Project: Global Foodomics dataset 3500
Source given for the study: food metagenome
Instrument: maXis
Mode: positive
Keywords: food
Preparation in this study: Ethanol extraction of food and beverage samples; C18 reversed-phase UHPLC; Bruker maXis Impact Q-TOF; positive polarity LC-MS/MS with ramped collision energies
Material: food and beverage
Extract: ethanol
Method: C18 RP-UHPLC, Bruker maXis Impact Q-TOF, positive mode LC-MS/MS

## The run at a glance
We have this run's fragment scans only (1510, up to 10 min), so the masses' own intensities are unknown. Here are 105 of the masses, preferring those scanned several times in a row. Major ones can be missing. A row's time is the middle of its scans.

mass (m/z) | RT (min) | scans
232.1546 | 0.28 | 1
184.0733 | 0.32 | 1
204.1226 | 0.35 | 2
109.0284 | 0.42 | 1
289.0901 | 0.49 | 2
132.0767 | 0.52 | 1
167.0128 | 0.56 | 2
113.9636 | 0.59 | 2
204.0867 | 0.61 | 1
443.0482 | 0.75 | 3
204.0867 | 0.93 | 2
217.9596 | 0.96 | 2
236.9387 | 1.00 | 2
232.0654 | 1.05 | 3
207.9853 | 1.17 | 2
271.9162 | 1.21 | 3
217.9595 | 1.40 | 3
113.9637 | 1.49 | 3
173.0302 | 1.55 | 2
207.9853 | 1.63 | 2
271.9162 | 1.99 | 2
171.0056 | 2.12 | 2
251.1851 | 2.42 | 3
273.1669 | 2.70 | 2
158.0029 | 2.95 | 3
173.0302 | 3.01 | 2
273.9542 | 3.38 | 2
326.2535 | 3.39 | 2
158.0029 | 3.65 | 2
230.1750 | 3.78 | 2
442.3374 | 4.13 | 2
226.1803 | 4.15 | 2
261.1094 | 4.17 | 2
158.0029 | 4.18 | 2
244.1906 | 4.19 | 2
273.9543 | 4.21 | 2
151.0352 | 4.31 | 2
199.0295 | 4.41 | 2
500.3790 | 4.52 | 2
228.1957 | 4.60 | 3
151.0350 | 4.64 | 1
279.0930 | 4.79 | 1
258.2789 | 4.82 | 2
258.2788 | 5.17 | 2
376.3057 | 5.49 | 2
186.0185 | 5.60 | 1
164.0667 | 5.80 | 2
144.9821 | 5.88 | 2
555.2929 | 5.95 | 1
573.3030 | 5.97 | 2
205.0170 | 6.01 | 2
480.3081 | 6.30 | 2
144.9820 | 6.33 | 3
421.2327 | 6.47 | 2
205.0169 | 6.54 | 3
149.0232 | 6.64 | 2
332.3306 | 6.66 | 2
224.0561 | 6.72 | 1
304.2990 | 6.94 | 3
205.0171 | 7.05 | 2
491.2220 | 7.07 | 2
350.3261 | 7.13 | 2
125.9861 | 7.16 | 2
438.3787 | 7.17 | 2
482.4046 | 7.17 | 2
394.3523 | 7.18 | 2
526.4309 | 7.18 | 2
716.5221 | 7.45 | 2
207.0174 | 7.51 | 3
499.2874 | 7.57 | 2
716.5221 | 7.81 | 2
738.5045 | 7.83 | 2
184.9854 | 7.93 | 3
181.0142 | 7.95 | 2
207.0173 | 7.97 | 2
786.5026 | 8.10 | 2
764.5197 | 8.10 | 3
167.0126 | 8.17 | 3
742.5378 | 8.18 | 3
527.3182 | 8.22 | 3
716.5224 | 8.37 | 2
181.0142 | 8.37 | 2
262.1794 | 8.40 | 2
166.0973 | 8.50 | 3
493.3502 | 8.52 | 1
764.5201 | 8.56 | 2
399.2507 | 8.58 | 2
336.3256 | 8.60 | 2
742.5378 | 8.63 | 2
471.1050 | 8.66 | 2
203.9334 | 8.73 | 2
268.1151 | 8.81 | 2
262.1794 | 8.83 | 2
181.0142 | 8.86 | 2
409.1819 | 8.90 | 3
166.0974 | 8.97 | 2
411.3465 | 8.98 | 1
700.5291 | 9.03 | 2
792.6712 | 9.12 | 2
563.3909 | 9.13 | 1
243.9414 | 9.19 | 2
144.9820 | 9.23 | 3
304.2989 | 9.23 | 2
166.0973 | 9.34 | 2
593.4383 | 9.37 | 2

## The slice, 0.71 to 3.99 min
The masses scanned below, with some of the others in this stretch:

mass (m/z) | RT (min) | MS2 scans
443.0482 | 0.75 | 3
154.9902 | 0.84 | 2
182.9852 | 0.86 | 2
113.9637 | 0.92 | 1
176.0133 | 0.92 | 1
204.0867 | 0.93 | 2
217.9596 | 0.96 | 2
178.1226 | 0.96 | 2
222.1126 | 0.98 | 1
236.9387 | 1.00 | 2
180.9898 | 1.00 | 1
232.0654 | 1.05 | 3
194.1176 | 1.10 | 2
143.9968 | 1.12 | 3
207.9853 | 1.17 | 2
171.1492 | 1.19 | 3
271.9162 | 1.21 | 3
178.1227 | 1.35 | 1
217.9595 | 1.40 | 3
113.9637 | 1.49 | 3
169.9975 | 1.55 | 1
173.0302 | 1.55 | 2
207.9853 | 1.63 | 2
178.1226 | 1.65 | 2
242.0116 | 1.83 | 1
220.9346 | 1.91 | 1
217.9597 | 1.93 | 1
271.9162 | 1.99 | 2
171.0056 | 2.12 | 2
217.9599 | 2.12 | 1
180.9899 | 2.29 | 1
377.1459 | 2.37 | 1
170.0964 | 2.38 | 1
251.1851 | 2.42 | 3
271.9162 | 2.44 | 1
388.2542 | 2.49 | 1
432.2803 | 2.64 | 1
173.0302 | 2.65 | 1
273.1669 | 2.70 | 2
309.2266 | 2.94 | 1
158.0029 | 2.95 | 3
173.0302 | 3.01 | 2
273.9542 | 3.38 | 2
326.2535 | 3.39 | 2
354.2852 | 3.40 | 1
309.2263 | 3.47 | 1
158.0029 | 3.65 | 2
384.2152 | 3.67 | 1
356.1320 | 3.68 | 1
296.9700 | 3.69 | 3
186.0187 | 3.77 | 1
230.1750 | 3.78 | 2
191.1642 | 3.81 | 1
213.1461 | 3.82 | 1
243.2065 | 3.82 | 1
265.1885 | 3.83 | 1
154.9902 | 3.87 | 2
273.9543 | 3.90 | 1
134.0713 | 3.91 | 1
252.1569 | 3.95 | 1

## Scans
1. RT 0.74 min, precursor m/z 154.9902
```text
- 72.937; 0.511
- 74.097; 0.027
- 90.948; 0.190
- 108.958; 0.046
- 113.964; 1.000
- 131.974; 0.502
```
Likely inorganic or metal-containing ion. Estimated probability 0.80.

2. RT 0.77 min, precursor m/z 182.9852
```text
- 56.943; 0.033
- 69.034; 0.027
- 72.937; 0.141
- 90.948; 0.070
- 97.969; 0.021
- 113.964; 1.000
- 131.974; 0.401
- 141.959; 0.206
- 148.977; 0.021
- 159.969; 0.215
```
Likely inorganic or metal-containing ion. Estimated probability 0.80.

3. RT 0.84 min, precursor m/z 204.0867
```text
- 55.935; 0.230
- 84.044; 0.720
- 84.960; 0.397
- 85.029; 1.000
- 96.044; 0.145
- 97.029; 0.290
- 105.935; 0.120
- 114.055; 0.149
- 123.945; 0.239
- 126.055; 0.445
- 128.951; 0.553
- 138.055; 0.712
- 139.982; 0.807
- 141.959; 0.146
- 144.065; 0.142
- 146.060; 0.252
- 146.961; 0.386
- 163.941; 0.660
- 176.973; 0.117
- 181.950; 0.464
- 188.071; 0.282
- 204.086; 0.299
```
Ion formula probably C8H14NO5+. Much of the strong signal is not assigned to this ion.

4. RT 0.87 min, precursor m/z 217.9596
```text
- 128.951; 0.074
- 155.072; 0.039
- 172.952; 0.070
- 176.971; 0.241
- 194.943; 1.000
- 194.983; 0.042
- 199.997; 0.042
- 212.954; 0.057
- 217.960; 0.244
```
Likely inorganic or metal-containing ion. Estimated probability 0.80.

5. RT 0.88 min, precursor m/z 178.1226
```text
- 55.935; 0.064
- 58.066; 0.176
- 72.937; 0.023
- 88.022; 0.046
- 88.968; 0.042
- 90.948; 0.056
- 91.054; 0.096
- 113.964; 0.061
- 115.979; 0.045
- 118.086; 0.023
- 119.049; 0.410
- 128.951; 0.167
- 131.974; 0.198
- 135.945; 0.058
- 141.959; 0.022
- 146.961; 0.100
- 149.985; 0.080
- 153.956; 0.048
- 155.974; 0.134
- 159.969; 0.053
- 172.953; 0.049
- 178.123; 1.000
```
The ion is C11H16NO+.

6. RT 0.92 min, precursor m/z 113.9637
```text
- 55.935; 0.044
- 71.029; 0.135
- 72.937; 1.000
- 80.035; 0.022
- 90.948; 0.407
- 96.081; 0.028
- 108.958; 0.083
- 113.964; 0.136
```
Probably not a sample metabolite as such: iron adduct ion, FeC2H4NO+. Estimated probability 0.97.

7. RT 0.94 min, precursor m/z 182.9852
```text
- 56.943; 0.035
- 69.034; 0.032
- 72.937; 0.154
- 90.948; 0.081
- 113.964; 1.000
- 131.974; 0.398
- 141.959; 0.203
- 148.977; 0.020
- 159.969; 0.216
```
Likely inorganic or metal-containing ion. Estimated probability 0.80.

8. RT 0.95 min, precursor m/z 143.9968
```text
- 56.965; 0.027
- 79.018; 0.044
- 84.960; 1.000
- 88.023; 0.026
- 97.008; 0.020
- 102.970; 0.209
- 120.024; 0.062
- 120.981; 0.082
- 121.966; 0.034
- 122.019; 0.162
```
Likely inorganic or metal-containing ion. Estimated probability 0.80.

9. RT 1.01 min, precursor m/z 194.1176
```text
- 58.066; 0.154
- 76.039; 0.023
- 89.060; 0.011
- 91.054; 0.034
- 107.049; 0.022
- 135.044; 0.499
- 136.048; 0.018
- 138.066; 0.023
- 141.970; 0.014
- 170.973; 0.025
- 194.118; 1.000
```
Tentatively (4-carboxyphenyl)methyl-trimethylazanium, C[N+](C)(C)Cc1ccc(C(=O)O)cc1 (C11H16NO2, [M]+). Estimated probability 0.56.
Structure candidates for C11H16NO2 [M]+, most likely first:
0.56 (4-carboxyphenyl)methyl-trimethylazanium, C[N+](C)(C)Cc1ccc(C(=O)O)cc1
0.06 (3-carboxyphenyl)methyl-trimethylazanium, C[N+](C)(C)Cc1cccc(C(=O)O)c1
0.38 not listed
Peak assignments:
58.066 = C3H8N+
76.039 = C2H6NO2+
91.054 = C7H7+
107.049 = C7H7O+
135.044 = C8H7O2+
194.118 = C11H16NO2+ (precursor)

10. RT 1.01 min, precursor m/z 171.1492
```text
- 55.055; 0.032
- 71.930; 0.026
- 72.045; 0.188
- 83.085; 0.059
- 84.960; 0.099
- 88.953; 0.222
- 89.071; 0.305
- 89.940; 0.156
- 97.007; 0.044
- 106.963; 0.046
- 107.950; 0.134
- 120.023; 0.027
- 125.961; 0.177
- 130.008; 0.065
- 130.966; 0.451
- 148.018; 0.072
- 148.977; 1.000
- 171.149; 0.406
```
Ion formula probably C9H19N2O+. Much of the strong signal is not assigned to this ion.

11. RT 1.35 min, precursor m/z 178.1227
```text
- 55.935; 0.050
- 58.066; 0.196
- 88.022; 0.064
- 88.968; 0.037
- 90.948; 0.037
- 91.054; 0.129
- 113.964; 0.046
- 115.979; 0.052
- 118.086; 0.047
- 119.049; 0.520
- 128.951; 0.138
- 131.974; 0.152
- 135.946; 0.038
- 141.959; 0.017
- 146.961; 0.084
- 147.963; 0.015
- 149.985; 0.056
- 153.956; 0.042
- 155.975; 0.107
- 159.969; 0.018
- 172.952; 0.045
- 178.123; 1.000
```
The ion is C11H16NO+. Estimated probability 0.99.
Peak assignments:
58.066 = C3H8N+
91.054 = C7H7+
119.049 = C8H7O+
178.123 = C11H16NO+ (precursor)

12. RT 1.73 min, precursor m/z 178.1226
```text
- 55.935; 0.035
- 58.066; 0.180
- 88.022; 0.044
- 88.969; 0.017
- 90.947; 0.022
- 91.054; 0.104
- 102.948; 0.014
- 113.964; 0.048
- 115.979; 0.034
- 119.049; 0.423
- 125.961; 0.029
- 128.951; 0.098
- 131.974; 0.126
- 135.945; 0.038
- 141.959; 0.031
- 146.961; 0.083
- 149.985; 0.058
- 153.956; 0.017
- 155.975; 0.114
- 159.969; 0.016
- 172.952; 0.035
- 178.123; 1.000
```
The ion is C11H16NO+. Estimated probability 0.99.
Peak assignments:
58.066 = C3H8N+
91.054 = C7H7+
119.049 = C8H7O+
178.123 = C11H16NO+ (precursor)

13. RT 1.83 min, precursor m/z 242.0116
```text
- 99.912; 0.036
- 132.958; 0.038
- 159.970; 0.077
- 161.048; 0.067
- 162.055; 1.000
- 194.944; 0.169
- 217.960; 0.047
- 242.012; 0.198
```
Ion C9H8NO5S+, likely [M+H]+ of C9H7NO5S; structure open. Estimated probability 0.96.
Peak assignments:
159.970 = C4H2NO4S+
162.055 = C9H8NO2+
242.012 = C9H8NO5S+ (precursor)

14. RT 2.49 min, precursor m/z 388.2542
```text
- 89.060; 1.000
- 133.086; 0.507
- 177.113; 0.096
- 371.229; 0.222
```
Octaethylene glycol, OCCOCCOCCOCCOCCOCCOCCOCCO; C16H34O9, [M+NH4]+. No standard was run. Estimated probability 0.91.
Structure candidates for C16H34O9 [M+NH4]+, most likely first:
0.91 Octaethylene glycol, OCCOCCOCCOCCOCCOCCOCCOCCO
0.09 not listed
Peak assignments:
89.060 = C4H9O2+
133.086 = C6H13O3+
177.113 = C8H17O4+
371.229 = C16H35O9+

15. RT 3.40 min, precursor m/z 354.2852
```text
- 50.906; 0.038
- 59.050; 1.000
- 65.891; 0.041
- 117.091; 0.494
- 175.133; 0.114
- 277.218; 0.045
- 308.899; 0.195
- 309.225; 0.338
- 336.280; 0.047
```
Ion C17H40NO6+, likely [M+NH4]+ of C17H36O6; structure open. Estimated probability 0.96.
Structure candidates for C17H36O6 [M+NH4]+, most likely first:
0.46 CCOCC(C)OCC(C)OCC(C)OCC(C)OCC(C)O
0.29 CCOC(C)COC(C)COC(C)COC(C)COC(C)CO
0.25 not listed
Peak assignments:
59.050 = C3H7O+
117.091 = C6H13O2+
175.133 = C9H19O3+

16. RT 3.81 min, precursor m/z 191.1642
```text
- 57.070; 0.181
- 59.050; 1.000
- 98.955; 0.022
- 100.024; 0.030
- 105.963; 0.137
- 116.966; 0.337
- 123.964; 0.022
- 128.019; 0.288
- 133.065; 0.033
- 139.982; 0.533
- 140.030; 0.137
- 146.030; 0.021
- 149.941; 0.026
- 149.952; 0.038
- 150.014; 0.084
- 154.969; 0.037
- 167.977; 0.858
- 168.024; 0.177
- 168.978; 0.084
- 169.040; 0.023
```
Ion C10H23O3+, likely [M+H]+ of C10H22O3; structure open. Much of the strong signal is not assigned to this ion.

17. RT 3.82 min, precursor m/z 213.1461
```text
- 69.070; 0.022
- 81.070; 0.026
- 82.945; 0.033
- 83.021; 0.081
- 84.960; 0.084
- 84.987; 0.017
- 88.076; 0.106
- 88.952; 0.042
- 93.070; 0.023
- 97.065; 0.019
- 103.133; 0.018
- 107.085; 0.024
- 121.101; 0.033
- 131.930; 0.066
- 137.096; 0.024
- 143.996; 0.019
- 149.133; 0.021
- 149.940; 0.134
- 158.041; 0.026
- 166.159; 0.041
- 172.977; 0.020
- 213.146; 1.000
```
Appears at about the same time as scan 16, and the two masses fit one molecule, C10H22O3, as [M+H]+ there and [M+Na]+ here. The ion is then C10H22NaO3+.

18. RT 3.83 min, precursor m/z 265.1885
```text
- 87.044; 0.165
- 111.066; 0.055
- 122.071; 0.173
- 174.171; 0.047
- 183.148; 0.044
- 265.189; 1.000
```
Ion C13H26N2NaO2+, likely [M+Na]+ of C13H26N2O2; structure open. This ion alone may not settle the call. Estimated probability 0.83.
Peak assignments:
87.044 = C4H7O2+
183.148 = C10H19N2O+
265.189 = C13H26N2NaO2+ (precursor)

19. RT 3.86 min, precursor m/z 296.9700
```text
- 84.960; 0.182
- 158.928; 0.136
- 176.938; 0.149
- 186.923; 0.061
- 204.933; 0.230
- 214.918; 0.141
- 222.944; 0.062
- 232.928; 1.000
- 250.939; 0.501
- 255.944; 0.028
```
Likely inorganic or metal-containing ion. Estimated probability 0.80.

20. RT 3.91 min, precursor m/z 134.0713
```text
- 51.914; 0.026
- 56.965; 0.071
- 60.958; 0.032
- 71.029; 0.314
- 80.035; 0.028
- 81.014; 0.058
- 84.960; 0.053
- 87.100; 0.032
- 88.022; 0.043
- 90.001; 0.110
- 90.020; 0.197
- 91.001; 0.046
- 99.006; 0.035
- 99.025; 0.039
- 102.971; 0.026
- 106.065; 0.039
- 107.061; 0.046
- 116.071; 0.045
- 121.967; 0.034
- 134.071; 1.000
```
Ion formula probably C7H8N3+. This spectrum alone may not be enough to confirm it.

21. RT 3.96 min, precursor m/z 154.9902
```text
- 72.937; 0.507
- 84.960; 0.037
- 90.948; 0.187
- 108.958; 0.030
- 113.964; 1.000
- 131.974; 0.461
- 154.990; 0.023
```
Likely inorganic or metal-containing ion. Estimated probability 0.80.

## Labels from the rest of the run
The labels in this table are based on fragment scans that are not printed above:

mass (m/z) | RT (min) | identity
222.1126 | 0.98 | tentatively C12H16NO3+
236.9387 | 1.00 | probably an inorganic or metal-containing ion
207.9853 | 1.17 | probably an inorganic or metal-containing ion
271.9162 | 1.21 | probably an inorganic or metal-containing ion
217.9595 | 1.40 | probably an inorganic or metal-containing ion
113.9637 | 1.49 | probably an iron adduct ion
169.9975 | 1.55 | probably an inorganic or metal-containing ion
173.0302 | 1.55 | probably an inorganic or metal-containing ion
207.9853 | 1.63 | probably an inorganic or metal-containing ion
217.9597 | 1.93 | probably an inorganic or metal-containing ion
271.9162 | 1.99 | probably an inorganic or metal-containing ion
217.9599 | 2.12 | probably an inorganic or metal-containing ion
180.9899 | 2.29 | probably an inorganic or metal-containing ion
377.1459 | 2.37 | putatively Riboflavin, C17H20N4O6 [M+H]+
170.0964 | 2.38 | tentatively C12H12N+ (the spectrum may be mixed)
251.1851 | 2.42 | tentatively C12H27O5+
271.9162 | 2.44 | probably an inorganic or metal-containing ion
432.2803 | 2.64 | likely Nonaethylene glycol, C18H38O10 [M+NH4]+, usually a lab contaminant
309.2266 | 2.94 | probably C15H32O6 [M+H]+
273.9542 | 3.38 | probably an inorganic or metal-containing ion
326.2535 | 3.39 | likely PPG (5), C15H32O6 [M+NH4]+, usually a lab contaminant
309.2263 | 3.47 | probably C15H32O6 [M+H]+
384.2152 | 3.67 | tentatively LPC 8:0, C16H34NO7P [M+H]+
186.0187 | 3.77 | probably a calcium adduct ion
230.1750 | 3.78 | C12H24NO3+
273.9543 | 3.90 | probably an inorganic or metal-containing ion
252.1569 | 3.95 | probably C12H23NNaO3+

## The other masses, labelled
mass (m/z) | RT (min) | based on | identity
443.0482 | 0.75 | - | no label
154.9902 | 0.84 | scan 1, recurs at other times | probably an inorganic or metal-containing ion (perhaps background, or a peak's tail)
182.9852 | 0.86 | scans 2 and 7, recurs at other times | probably an inorganic or metal-containing ion (perhaps background, or a peak's tail)
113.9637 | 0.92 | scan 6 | probably an iron adduct ion
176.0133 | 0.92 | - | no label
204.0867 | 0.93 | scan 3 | tentatively C8H14NO5+ (the spectrum may be mixed)
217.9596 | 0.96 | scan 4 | probably an inorganic or metal-containing ion
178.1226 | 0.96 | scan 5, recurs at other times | probably C11H16NO+ (perhaps background, or a peak's tail)
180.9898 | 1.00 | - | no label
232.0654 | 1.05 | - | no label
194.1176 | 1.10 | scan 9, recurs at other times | tentatively (4-carboxyphenyl)methyl-trimethylazanium, C11H16NO2 [M]+, usually a lab contaminant (perhaps background, or a peak's tail)
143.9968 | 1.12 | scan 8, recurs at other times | probably an inorganic or metal-containing ion (perhaps background, or a peak's tail)
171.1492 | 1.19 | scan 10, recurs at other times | tentatively C9H19N2O+ (the spectrum may be mixed) (perhaps background, or a peak's tail)
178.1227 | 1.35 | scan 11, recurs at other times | C11H16NO+ (perhaps background, or a peak's tail)
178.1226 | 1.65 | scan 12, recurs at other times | C11H16NO+ (perhaps background, or a peak's tail)
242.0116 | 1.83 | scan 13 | probably C9H7NO5S [M+H]+
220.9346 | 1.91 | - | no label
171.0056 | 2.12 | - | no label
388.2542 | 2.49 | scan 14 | Octaethylene glycol, C16H34O9 [M+NH4]+, usually a lab contaminant
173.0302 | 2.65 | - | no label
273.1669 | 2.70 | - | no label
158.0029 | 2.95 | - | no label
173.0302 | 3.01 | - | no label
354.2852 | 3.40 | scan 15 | probably C17H36O6 [M+NH4]+
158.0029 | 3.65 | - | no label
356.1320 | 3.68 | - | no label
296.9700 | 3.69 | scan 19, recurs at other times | probably an inorganic or metal-containing ion (perhaps background, or a peak's tail)
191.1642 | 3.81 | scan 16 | probably C10H22O3 [M+H]+ (the spectrum may be mixed)
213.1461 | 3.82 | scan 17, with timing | probably [M+Na]+ of the molecule that gives 191.1642 (C10H22O3)
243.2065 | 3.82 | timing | probably [M+H]+ of the molecule that gives 265.1885 (C13H26N2O2)
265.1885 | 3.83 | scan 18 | probably C13H26N2O2 [M+Na]+
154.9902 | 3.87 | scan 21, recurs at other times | probably an inorganic or metal-containing ion (perhaps background, or a peak's tail)
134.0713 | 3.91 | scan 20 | tentatively C7H8N3+

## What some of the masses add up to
- At 3.81 min, 2 masses probably come from one molecule, C10H22O3: 191.1642 [M+H]+ and 213.1461 [M+Na]+.
- At 3.83 min, 2 masses probably come from one molecule, C13H26N2O2: 265.1885 [M+Na]+ and 243.2065 [M+H]+.